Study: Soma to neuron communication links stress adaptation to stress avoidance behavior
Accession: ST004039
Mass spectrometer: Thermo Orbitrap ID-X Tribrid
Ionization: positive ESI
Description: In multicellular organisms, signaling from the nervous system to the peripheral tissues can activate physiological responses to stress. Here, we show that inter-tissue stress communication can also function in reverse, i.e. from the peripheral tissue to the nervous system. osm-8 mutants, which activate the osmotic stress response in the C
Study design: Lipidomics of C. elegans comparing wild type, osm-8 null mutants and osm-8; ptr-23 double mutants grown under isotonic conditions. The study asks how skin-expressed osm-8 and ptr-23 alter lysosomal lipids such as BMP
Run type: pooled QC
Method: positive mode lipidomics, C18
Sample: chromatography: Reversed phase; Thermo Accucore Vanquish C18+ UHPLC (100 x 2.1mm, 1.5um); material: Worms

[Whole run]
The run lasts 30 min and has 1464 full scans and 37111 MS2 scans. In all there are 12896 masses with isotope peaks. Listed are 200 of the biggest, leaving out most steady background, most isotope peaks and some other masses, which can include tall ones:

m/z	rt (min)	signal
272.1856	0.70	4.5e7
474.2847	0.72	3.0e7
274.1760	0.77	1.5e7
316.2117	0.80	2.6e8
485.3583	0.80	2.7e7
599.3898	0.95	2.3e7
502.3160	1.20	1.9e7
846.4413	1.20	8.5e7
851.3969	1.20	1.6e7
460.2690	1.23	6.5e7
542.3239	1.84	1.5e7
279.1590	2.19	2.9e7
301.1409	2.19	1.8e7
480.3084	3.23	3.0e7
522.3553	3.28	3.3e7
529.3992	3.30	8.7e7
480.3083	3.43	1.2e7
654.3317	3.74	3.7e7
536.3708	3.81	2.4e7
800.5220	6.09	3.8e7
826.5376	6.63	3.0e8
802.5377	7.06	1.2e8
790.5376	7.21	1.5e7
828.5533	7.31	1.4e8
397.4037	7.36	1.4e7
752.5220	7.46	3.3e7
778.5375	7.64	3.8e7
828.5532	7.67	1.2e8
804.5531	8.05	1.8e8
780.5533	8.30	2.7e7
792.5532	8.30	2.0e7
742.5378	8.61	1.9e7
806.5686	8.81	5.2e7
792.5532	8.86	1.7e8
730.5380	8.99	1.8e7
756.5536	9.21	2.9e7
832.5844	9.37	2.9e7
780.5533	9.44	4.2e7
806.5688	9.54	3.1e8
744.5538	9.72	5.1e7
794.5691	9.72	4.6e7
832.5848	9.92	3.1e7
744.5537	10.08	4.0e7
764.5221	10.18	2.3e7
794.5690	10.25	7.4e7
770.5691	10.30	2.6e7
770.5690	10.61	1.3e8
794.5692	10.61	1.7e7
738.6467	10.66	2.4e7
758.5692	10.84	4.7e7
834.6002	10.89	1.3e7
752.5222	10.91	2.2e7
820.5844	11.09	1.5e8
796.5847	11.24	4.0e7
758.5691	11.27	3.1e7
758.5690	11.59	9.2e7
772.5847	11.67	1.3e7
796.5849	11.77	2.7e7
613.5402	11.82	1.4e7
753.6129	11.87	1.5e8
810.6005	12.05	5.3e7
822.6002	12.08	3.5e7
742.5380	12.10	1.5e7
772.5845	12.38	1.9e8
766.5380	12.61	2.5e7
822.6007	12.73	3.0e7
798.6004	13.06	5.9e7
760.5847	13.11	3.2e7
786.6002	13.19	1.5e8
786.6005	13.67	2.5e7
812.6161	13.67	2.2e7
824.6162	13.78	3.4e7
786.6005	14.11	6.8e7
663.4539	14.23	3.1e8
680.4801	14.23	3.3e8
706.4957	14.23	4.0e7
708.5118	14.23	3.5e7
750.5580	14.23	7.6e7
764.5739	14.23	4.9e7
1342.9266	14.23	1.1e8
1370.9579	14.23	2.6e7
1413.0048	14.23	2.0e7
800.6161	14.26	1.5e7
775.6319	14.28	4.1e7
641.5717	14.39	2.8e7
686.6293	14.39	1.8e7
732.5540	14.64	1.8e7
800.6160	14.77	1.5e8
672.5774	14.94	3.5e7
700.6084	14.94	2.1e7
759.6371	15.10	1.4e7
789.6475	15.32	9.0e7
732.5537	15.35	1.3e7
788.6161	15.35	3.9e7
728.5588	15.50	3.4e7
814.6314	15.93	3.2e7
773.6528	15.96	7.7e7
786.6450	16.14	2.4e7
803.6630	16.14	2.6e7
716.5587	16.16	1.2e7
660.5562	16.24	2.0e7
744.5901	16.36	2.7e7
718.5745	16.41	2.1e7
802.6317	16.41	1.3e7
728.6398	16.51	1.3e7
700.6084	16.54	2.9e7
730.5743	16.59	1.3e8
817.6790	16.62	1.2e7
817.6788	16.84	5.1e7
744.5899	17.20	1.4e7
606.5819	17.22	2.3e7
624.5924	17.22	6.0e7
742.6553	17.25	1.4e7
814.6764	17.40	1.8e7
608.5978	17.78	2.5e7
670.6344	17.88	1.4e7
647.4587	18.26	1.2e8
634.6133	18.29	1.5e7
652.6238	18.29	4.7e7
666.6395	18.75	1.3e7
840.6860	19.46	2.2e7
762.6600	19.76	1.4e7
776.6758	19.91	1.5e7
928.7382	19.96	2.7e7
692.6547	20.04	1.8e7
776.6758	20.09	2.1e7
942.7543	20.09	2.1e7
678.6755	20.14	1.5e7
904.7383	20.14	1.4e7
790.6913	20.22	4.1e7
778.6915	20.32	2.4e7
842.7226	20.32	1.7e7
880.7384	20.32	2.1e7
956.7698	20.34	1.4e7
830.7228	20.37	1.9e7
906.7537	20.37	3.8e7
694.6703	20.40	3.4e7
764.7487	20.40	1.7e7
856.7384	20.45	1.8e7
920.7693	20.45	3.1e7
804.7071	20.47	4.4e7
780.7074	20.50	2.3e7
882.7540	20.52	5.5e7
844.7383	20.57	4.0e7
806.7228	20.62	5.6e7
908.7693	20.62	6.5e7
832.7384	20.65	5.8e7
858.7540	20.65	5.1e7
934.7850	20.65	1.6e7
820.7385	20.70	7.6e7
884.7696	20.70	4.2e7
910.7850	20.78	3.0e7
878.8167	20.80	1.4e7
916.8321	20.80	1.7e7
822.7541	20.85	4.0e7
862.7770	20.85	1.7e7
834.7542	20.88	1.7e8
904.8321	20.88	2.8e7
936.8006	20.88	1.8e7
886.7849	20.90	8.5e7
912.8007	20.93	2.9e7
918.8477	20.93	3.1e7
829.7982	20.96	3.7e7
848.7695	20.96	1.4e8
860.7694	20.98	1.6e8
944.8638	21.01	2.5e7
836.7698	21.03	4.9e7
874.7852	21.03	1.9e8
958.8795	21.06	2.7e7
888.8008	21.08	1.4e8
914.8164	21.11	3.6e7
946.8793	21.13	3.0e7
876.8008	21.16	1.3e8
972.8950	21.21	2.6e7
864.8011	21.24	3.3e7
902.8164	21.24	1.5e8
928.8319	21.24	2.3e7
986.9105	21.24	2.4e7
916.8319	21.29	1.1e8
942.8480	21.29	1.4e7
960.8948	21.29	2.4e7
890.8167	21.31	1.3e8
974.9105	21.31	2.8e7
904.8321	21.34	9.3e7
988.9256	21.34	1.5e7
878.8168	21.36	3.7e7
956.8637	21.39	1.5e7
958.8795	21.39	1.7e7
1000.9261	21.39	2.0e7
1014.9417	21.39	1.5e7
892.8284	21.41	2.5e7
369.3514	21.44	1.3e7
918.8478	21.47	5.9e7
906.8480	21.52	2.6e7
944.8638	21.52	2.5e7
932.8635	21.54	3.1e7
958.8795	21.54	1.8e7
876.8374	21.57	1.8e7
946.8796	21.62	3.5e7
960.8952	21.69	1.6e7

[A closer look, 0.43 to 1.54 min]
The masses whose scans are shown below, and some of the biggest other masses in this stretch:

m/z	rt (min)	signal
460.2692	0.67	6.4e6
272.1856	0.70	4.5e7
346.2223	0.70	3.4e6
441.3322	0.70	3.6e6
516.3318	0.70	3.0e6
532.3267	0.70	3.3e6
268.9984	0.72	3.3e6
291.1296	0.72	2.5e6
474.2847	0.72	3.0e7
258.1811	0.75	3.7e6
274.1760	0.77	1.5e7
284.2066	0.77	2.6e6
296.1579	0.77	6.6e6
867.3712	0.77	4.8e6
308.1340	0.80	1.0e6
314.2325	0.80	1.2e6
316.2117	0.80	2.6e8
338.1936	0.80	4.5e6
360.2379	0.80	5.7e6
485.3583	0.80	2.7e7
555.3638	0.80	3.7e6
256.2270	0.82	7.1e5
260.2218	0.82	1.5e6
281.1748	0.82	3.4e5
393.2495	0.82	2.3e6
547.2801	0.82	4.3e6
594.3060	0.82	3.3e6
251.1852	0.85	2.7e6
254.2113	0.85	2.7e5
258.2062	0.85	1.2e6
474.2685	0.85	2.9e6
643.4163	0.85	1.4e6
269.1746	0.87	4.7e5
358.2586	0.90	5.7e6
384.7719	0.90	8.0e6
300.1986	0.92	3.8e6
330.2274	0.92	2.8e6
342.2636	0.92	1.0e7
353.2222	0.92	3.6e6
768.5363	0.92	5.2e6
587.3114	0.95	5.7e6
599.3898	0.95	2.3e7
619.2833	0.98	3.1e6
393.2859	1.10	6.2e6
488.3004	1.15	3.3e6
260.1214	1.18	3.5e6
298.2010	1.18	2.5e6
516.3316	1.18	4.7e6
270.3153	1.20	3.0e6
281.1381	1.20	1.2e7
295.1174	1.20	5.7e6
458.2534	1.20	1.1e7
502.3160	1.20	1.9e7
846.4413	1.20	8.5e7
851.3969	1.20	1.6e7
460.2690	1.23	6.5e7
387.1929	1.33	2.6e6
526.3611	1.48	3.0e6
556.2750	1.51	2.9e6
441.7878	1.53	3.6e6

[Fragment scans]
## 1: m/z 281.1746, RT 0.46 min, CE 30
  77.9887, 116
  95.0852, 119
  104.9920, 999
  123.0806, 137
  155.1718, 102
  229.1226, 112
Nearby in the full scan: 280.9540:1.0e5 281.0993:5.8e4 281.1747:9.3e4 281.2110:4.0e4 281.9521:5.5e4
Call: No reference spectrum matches. No confident formula. Fragments with one fitting formula: 123.0806 C8H11O+, 95.0852 C7H11+. The spectrum may be mixed.

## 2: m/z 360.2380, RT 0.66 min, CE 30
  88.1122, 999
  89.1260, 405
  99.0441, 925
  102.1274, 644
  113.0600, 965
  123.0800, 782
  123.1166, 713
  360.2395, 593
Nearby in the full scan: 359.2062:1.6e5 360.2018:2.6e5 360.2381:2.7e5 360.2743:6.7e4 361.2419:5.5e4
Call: Ion formula probably C18H34NO6+. The spectrum may be mixed.
Peak assignments: 360.2395: precursor; 123.1166: C9H15+; 123.0800: C8H11O+; 113.0600: C6H9O2+; 102.1274: C6H16N+; 99.0441: C5H7O2+; 88.1122: C5H14N+

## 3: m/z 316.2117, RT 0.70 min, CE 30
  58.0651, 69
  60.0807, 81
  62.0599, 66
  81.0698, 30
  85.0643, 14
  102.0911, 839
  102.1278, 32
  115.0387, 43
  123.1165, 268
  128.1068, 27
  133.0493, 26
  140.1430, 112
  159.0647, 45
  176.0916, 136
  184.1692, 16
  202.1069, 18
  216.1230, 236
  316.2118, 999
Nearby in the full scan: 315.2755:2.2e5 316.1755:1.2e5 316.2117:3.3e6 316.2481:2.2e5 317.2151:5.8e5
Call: [M+H]+ of C16H29NO5; a weak lead is COC(=O)CCC(=O)OCCN1C(C)(C)CC(O)CC1(C)C or something close to it.
Peak assignments: 316.2118: precursor; 216.1230: C10H18NO4+ loss of C6H12O; 176.0916: C7H14NO4+ loss of C9H16O; 159.0647: C7H11O4+ loss of C9H19NO; 140.1430: C9H18N+ loss of C7H12O5; 123.1165: C9H15+ loss of C7H15NO5; 115.0387: C5H7O3+; 102.0911: C5H12NO+; 62.0599: C2H8NO+; 60.0807: C3H10N+; 58.0651: C3H8N+
Possible structures for C16H29NO5 [M+H]+ (probability): 33% COC(=O)CCC(=O)OCCN1C(C)(C)CC(O)CC1(C)C; 13% C=C(CC(=O)OC)OOCCN1C(C)(C)CC(O)CC1(C)C; 4% CC1(C)CC(O)CC(C)(C)N1CCOC(=O)CCCC(=O)O (in silico); 50% not listed

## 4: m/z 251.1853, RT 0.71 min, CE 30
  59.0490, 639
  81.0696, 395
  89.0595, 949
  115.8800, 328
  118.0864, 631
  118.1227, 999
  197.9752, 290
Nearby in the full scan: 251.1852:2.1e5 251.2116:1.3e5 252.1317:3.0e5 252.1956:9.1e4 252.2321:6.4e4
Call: Ion formula probably C12H27O5+. This scan alone may not settle the call.

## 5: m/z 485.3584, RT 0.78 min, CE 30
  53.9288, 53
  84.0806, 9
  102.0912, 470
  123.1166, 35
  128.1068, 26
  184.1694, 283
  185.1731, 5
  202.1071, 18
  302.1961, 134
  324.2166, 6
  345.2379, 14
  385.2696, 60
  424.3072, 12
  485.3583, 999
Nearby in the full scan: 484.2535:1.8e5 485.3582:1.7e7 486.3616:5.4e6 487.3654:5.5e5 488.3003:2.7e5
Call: The ion is C26H49N2O6+. Class: Piperidines.
Peak assignments: 485.3583: precursor; 385.2696: C20H37N2O5+ loss of C6H12O; 302.1961: C15H28NO5+ loss of C11H21NO; 184.1694: C11H22NO+; 128.1068: C7H14NO+; 123.1166: C9H15+; 102.0912: C5H12NO+

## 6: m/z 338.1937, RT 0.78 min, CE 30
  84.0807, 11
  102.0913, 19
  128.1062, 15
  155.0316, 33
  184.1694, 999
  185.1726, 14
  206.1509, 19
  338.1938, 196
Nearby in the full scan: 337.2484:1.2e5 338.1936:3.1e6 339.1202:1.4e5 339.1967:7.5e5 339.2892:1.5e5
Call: Elutes with scan 3, and together they fit one molecule, C16H29NO5, as [M+H]+ there and [M+Na]+ here. [M+Na]+ of C16H29NO5; a weak lead is COC(=O)CCC(=O)OCCN1C(C)(C)CC(O)CC1(C)C or something close to it. This ion alone may not settle the call.
Peak assignments: 338.1938: precursor; 184.1694: C11H22NO+ loss of C5H7NaO4

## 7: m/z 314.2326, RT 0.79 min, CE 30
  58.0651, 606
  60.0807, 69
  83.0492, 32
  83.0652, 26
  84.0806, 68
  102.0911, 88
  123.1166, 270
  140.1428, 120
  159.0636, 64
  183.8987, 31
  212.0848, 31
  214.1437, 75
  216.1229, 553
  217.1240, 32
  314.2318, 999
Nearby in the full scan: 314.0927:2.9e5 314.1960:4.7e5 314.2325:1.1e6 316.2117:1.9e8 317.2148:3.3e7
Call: The ion is C17H32NO4+.
Peak assignments: 314.2318: precursor; 216.1229: C10H18NO4+ loss of C7H14; 214.1437: C11H20NO3+ loss of C6H12O; 140.1428: C9H18N+ loss of C8H14O4; 123.1166: C9H15+ loss of C8H17NO4; 102.0911: C5H12NO+; 84.0806: C5H10N+; 83.0492: C5H7O+; 60.0807: C3H10N+; 58.0651: C3H8N+

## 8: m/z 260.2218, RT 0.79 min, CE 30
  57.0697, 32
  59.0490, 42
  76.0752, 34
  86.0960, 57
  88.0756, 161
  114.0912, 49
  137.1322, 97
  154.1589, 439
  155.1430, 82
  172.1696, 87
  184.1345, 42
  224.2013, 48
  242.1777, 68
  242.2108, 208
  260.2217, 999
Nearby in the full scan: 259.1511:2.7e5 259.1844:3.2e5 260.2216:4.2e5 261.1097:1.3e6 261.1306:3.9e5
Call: Likely formula C14H29NO3 ([M+H]+, ion C14H30NO3+).
Peak assignments: 260.2217: precursor; 242.2108: C14H28NO2+ loss of H2O; 224.2013: C14H26NO+ loss of 2 H2O; 172.1696: C10H22NO+ loss of C4H8O2; 155.1430: C10H19O+ loss of C4H11NO2; 154.1589: C10H20N+ loss of C4H10O3; 137.1322: C10H17+; 114.0912: C6H12NO+ loss of C8H18O2; 88.0756: C4H10NO+ loss of C10H20O2; 86.0960: C5H12N+ loss of C9H18O3; 76.0752: C3H10NO+ loss of C11H20O2; 59.0490: C3H7O+; 57.0697: C4H9+

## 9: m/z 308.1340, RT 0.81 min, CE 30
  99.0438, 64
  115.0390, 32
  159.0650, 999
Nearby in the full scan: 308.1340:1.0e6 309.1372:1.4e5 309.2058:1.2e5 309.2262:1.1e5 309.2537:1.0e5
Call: Likely formula C12H18O8 ([M+NH4]+, ion C12H22NO8+).
Peak assignments: 159.0650: C7H11O4+ loss of C5H11NO4; 99.0438: C5H7O2+
Possible structures for C12H18O8 [M+NH4]+ (probability): 11% 2,3-diacetyloxypropyl 2-acetyloxypropanoate, CC(=O)OCC(COC(=O)C(C)OC(C)=O)OC(C)=O; 8% 2-(3-acetyloxypropanoyloxy)ethyl 3-acetyloxypropanoate, CC(=O)OCCC(=O)OCCOC(=O)CCOC(C)=O; 3% CC(=O)OCC(COC(C)=O)OC(=O)C(C)OC(C)=O (in silico); 3% 5-(1,3-diacetyloxypropan-2-yloxy)-5-oxopentanoic acid, CC(=O)OCC(COC(C)=O)OC(=O)CCCC(=O)O; 75% not listed

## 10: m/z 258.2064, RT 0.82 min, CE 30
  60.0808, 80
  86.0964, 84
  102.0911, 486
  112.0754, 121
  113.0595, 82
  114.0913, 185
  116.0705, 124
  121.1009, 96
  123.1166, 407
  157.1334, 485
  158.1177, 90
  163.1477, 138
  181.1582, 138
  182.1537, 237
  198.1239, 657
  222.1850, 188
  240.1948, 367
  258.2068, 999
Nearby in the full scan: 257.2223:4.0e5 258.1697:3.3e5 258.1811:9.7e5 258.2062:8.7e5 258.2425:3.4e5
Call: The ion is C14H28NO3+.
Peak assignments: 258.2068: precursor; 240.1948: C14H26NO2+ loss of H2O; 222.1850: C14H24NO+ loss of 2 H2O; 182.1537: C11H20NO+ loss of C3H8O2; 181.1582: C12H21O+ loss of C2H7NO2; 163.1477: C12H19+; 158.1177: C8H16NO2+ loss of C6H12O; 123.1166: C9H15+ loss of C5H13NO3; 121.1009: C9H13+; 116.0705: C5H10NO2+ loss of C9H18O; 114.0913: C6H12NO+ loss of C8H16O2; 113.0595: C6H9O2+ loss of C8H19NO; 112.0754: C6H10NO+ loss of C8H18O2; 102.0911: C5H12NO+ loss of C9H16O2; 86.0964: C5H12N+ loss of C9H16O3; 60.0808: C3H10N+ loss of C11H18O3

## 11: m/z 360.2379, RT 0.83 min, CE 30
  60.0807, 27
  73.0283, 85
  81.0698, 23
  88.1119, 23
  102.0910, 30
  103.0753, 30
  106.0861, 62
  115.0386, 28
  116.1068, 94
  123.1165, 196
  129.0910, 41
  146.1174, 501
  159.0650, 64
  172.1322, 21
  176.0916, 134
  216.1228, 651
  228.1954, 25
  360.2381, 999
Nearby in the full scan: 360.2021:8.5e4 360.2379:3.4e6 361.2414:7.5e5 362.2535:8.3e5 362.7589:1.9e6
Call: Ion formula probably C18H34NO6+.
Peak assignments: 360.2381: precursor; 216.1228: C10H18NO4+ loss of C8H16O2; 176.0916: C7H14NO4+ loss of C11H20O2; 159.0650: C7H11O4+; 146.1174: C7H16NO2+; 129.0910: C7H13O2+; 123.1165: C9H15+; 116.1068: C6H14NO+; 115.0386: C5H7O3+; 106.0861: C4H12NO2+; 103.0753: C5H11O2+; 102.0910: C5H12NO+; 73.0283: C3H5O2+; 60.0807: C3H10N+

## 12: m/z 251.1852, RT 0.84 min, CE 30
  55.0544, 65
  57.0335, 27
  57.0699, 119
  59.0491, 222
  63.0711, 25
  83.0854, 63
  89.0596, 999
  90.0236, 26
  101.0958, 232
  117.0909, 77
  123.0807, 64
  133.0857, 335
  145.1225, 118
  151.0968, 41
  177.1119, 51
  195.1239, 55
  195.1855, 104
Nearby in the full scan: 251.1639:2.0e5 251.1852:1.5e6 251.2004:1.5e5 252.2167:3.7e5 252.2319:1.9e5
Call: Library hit: Tetraethyleneglycol monobutyl ether; C12H26O5; [M+H]+; C(C)CCOCCOCCOCCOCCO.
Peak assignments: 177.1119: C8H17O4+ (piece *CCOCCOCCOCCO); 151.0968: C6H15O4+ (piece *OCCOCCOCCO); 145.1225: C8H17O2+ (piece *CCOCCOCCCC); 133.0857: C6H13O3+ (piece *CCOCCOCCO); 117.0909: C6H13O2+ (piece *OCCOCCCC); 101.0958: C6H13O+ (piece *CCOCCCC); 89.0596: C4H9O2+ (piece *CCOCCO); 83.0854: C6H11+; 59.0491: C3H7O+ loss of C9H20O4; 57.0699: C4H9+ (piece *CCCC); 55.0544: C4H7+

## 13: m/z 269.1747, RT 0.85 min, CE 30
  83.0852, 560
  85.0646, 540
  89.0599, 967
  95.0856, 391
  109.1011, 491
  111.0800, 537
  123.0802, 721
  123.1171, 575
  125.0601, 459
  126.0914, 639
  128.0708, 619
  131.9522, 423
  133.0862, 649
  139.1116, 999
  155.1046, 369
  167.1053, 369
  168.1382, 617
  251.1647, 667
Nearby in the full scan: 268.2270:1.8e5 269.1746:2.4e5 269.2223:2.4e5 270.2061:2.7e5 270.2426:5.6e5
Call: The ion is C15H25O4+.
Peak assignments: 251.1647: C15H23O3+ loss of H2O; 139.1116: C9H15O+ loss of C6H10O3; 125.0601: C7H9O2+ loss of C8H16O2; 123.1171: C9H15+ loss of C6H10O4; 123.0802: C8H11O+ loss of C7H14O3; 111.0800: C7H11O+ loss of C8H14O3; 109.1011: C8H13+ loss of C7H12O4; 95.0856: C7H11+ loss of C8H14O4; 85.0646: C5H9O+ loss of C10H16O3; 83.0852: C6H11+ loss of C9H14O4
Possible structures for C15H24O4 [M+H]+ (probability): 9% C=CC1(C)CCC(C(C)C(=O)C=CC(C)(C)OO)O1; 6% C=CC1(C)CCC(C(C)C2(O)CC(C(=C)C)OO2)O1; 85% not listed

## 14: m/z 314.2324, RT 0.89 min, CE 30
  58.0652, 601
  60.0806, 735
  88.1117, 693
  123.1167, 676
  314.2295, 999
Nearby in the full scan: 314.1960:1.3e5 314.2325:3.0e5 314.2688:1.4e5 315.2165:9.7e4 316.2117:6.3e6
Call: The ion is C17H32NO4+.
Peak assignments: 314.2295: precursor; 123.1167: C9H15+ loss of C8H17NO4; 88.1117: C5H14N+; 60.0806: C3H10N+; 58.0652: C3H8N+

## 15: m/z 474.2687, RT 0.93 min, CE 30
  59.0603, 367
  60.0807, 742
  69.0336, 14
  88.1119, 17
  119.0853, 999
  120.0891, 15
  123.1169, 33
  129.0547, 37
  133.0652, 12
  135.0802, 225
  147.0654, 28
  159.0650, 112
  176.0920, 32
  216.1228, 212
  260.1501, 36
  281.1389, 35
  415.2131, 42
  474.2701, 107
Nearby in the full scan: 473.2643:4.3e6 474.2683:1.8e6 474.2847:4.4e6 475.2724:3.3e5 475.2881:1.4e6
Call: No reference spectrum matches. Tentative formulas, best first: C22H37N5NaO5+, score 0.13. Fragments with one fitting formula: 159.0650 C7H11O4+, 135.0802 C9H11O+, 119.0853 C9H11+, 60.0807 C3H10N+, 59.0603 C2H7N2+. The spectrum may be mixed.

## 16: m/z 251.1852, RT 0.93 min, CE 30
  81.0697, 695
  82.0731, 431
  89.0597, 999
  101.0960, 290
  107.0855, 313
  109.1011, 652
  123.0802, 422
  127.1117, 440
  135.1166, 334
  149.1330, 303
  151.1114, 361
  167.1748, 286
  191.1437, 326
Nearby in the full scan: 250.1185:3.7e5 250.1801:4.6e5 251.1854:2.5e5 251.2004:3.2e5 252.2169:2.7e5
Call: Likely formula C12H26O5 ([M+H]+, ion C12H27O5+). The spectrum may be mixed.
Peak assignments: 151.1114: C10H15O+; 149.1330: C11H17+; 135.1166: C10H15+; 127.1117: C8H15O+; 123.0802: C8H11O+; 109.1011: C8H13+; 107.0855: C8H11+; 101.0960: C6H13O+ loss of C6H14O4; 89.0597: C4H9O2+ loss of C8H18O3; 81.0697: C6H9+

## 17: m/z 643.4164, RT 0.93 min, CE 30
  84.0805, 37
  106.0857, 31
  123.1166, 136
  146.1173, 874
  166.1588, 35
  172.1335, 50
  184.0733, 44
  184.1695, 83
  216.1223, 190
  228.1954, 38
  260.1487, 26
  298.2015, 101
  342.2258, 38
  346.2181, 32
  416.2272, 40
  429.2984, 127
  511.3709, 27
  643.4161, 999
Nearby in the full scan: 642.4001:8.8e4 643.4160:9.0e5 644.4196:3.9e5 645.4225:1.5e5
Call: Ion formula probably C33H59N2O10+.
Peak assignments: 643.4161: precursor; 416.2272: C20H34NO8+; 298.2015: C16H28NO4+; 228.1954: C13H26NO2+; 216.1223: C10H18NO4+; 184.1695: C11H22NO+; 172.1335: C9H18NO2+; 166.1588: C11H20N+; 146.1173: C7H16NO2+; 123.1166: C9H15+; 84.0805: C5H10N+

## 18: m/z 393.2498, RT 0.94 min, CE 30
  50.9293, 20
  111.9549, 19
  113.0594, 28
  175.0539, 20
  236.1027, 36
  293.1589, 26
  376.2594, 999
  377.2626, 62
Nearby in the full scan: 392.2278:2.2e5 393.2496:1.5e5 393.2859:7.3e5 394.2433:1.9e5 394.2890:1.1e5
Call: The ion is C20H33N4O4+. This scan alone may not settle the call. Much of the strong signal is not assigned to this ion. The spectrum may be mixed.

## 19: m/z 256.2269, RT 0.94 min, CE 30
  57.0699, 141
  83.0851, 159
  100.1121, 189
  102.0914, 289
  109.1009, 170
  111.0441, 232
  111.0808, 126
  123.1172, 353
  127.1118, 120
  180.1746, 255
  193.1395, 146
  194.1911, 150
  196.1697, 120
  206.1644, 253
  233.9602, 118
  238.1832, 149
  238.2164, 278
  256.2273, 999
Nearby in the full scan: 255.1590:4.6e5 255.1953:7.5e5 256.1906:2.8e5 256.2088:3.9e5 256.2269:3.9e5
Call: The ion is C15H30NO2+.
Peak assignments: 256.2273: precursor; 238.2164: C15H28NO+ loss of H2O; 196.1697: C12H22NO+ loss of C3H8O; 180.1746: C12H22N+ loss of C3H8O2; 127.1118: C8H15O+ loss of C7H15NO; 123.1172: C9H15+ loss of C6H15NO2; 111.0808: C7H11O+ loss of C8H19NO; 111.0441: C6H7O2+; 109.1009: C8H13+ loss of C7H17NO2; 83.0851: C6H11+ loss of C9H19NO2; 57.0699: C4H9+ loss of C11H21NO2

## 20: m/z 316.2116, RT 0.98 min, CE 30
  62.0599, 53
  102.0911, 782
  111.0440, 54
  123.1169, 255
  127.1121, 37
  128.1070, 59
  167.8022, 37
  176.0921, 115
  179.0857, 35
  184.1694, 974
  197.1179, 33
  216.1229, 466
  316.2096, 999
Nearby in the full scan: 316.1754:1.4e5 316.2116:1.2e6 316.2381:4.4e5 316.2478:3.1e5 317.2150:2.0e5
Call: The ion is C16H30NO5+.
Peak assignments: 316.2096: precursor; 216.1229: C10H18NO4+ loss of C6H12O; 184.1694: C11H22NO+ loss of C5H8O4; 176.0921: C7H14NO4+ loss of C9H16O; 128.1070: C7H14NO+ loss of C9H16O4; 123.1169: C9H15+ loss of C7H15NO5; 111.0440: C6H7O2+; 102.0911: C5H12NO+; 62.0599: C2H8NO+

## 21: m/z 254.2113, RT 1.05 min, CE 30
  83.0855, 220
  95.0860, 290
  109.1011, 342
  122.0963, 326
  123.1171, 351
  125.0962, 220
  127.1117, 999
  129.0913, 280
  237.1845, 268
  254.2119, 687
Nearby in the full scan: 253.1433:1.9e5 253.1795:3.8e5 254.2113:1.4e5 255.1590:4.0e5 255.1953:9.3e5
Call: The ion is C15H28NO2+.
Peak assignments: 254.2119: precursor; 237.1845: C15H25O2+ loss of NH3; 129.0913: C7H13O2+ loss of C8H15N; 127.1117: C8H15O+ loss of C7H13NO; 125.0962: C8H13O+ loss of C7H15NO; 123.1171: C9H15+ loss of C6H13NO2; 109.1011: C8H13+ loss of C7H15NO2; 95.0860: C7H11+ loss of C8H17NO2; 83.0855: C6H11+ loss of C9H17NO2

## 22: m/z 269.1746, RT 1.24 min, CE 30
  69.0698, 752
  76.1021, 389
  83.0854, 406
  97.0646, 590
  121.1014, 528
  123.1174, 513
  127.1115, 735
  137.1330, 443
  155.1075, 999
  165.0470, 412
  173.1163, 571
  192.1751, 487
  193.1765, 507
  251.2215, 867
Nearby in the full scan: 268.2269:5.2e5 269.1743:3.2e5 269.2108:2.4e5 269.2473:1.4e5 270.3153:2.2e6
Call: Ion formula probably C15H25O4+. The spectrum may be mixed.
Peak assignments: 173.1163: C9H17O3+ loss of C6H8O; 137.1330: C10H17+ loss of C5H8O4; 127.1115: C8H15O+ loss of C7H10O3; 123.1174: C9H15+ loss of C6H10O4; 121.1014: C9H13+ loss of C6H12O4; 97.0646: C6H9O+ loss of C9H16O3; 83.0854: C6H11+ loss of C9H14O4; 69.0698: C5H9+

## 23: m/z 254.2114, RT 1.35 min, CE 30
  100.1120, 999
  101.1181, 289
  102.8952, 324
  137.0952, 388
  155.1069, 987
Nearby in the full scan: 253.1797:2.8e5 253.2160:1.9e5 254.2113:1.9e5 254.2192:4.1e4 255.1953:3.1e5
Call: The ion is C15H28NO2+.
Peak assignments: 155.1069: C9H15O2+ loss of C6H13N; 137.0952: C9H13O+ loss of C6H15NO; 100.1120: C6H14N+ loss of C9H14O2

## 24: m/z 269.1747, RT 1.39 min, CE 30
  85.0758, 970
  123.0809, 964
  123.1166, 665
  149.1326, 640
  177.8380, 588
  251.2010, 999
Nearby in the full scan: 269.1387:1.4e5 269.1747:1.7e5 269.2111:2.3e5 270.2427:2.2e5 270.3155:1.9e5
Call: The ion is C15H25O4+. This scan alone may not settle the call. The spectrum may be mixed.

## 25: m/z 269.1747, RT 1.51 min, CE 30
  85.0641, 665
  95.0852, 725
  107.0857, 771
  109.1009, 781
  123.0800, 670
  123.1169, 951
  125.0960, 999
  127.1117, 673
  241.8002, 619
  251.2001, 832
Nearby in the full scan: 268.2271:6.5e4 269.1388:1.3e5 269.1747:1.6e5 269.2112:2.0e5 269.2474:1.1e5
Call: The ion is C15H25O4+.
Peak assignments: 127.1117: C8H15O+ loss of C7H10O3; 125.0960: C8H13O+ loss of C7H12O3; 123.1169: C9H15+ loss of C6H10O4; 123.0800: C8H11O+ loss of C7H14O3; 109.1009: C8H13+ loss of C7H12O4; 107.0857: C8H11+ loss of C7H14O4; 95.0852: C7H11+ loss of C8H14O4; 85.0641: C5H9O+ loss of C10H16O3

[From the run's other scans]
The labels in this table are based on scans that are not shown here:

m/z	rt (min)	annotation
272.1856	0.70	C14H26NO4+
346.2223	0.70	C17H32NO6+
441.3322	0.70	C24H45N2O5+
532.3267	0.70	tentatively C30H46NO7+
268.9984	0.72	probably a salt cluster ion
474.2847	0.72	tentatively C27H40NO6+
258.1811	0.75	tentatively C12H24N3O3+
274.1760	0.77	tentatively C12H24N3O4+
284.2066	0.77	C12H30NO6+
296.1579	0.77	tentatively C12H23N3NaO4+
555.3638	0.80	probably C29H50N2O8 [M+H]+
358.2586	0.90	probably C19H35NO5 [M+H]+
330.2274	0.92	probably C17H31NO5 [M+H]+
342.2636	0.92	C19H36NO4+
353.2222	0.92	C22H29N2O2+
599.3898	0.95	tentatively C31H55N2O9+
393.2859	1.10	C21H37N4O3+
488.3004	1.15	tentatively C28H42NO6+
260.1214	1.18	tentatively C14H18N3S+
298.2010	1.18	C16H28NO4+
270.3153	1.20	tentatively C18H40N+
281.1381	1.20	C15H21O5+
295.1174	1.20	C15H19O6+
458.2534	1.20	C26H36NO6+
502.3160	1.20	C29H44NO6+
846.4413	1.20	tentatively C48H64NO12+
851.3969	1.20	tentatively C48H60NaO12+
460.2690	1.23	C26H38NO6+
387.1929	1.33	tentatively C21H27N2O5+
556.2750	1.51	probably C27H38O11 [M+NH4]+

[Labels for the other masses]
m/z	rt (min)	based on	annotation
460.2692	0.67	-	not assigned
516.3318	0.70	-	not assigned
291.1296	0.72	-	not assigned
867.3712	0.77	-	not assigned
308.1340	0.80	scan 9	probably C12H18O8 [M+NH4]+
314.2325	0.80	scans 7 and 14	C17H32NO4+
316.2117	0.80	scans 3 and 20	tentatively COC(=O)CCC(=O)OCCN1C(C)(C)CC(O)CC1(C)C or an isomer, C16H29NO5 [M+H]+, usually a lab contaminant
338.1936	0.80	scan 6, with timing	probably [M+Na]+ of the molecule that gives 316.2117 (tentatively COC(=O)CCC(=O)OCCN1C(C)(C)CC(O)CC1(C)C or an isomer), usually a lab contaminant
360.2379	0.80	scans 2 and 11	tentatively C18H34NO6+ (the spectrum may be mixed)
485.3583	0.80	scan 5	C26H49N2O6+
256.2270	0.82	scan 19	C15H30NO2+
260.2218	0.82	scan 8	probably C14H29NO3 [M+H]+
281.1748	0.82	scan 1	not assigned
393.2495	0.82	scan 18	probably C20H33N4O4+ (the spectrum may be mixed)
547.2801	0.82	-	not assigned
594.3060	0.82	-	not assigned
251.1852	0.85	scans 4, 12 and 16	putatively Tetraethyleneglycol monobutyl ether, C12H26O5 [M+H]+, usually a lab contaminant
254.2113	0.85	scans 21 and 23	C15H28NO2+
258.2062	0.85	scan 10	C14H28NO3+
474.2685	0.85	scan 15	not assigned
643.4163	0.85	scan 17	tentatively C33H59N2O10+
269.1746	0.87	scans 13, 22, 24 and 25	C15H25O4+
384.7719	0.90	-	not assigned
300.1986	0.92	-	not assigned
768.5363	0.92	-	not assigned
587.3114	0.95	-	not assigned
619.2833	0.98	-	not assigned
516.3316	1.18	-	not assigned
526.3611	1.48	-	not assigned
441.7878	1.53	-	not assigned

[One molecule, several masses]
- At 0.80 min, 2 masses probably come from one molecule, tentatively COC(=O)CCC(=O)OCCN1C(C)(C)CC(O)CC1(C)C or an isomer (C16H29NO5), usually a lab contaminant: 316.2117 [M+H]+ and 338.1936 [M+Na]+.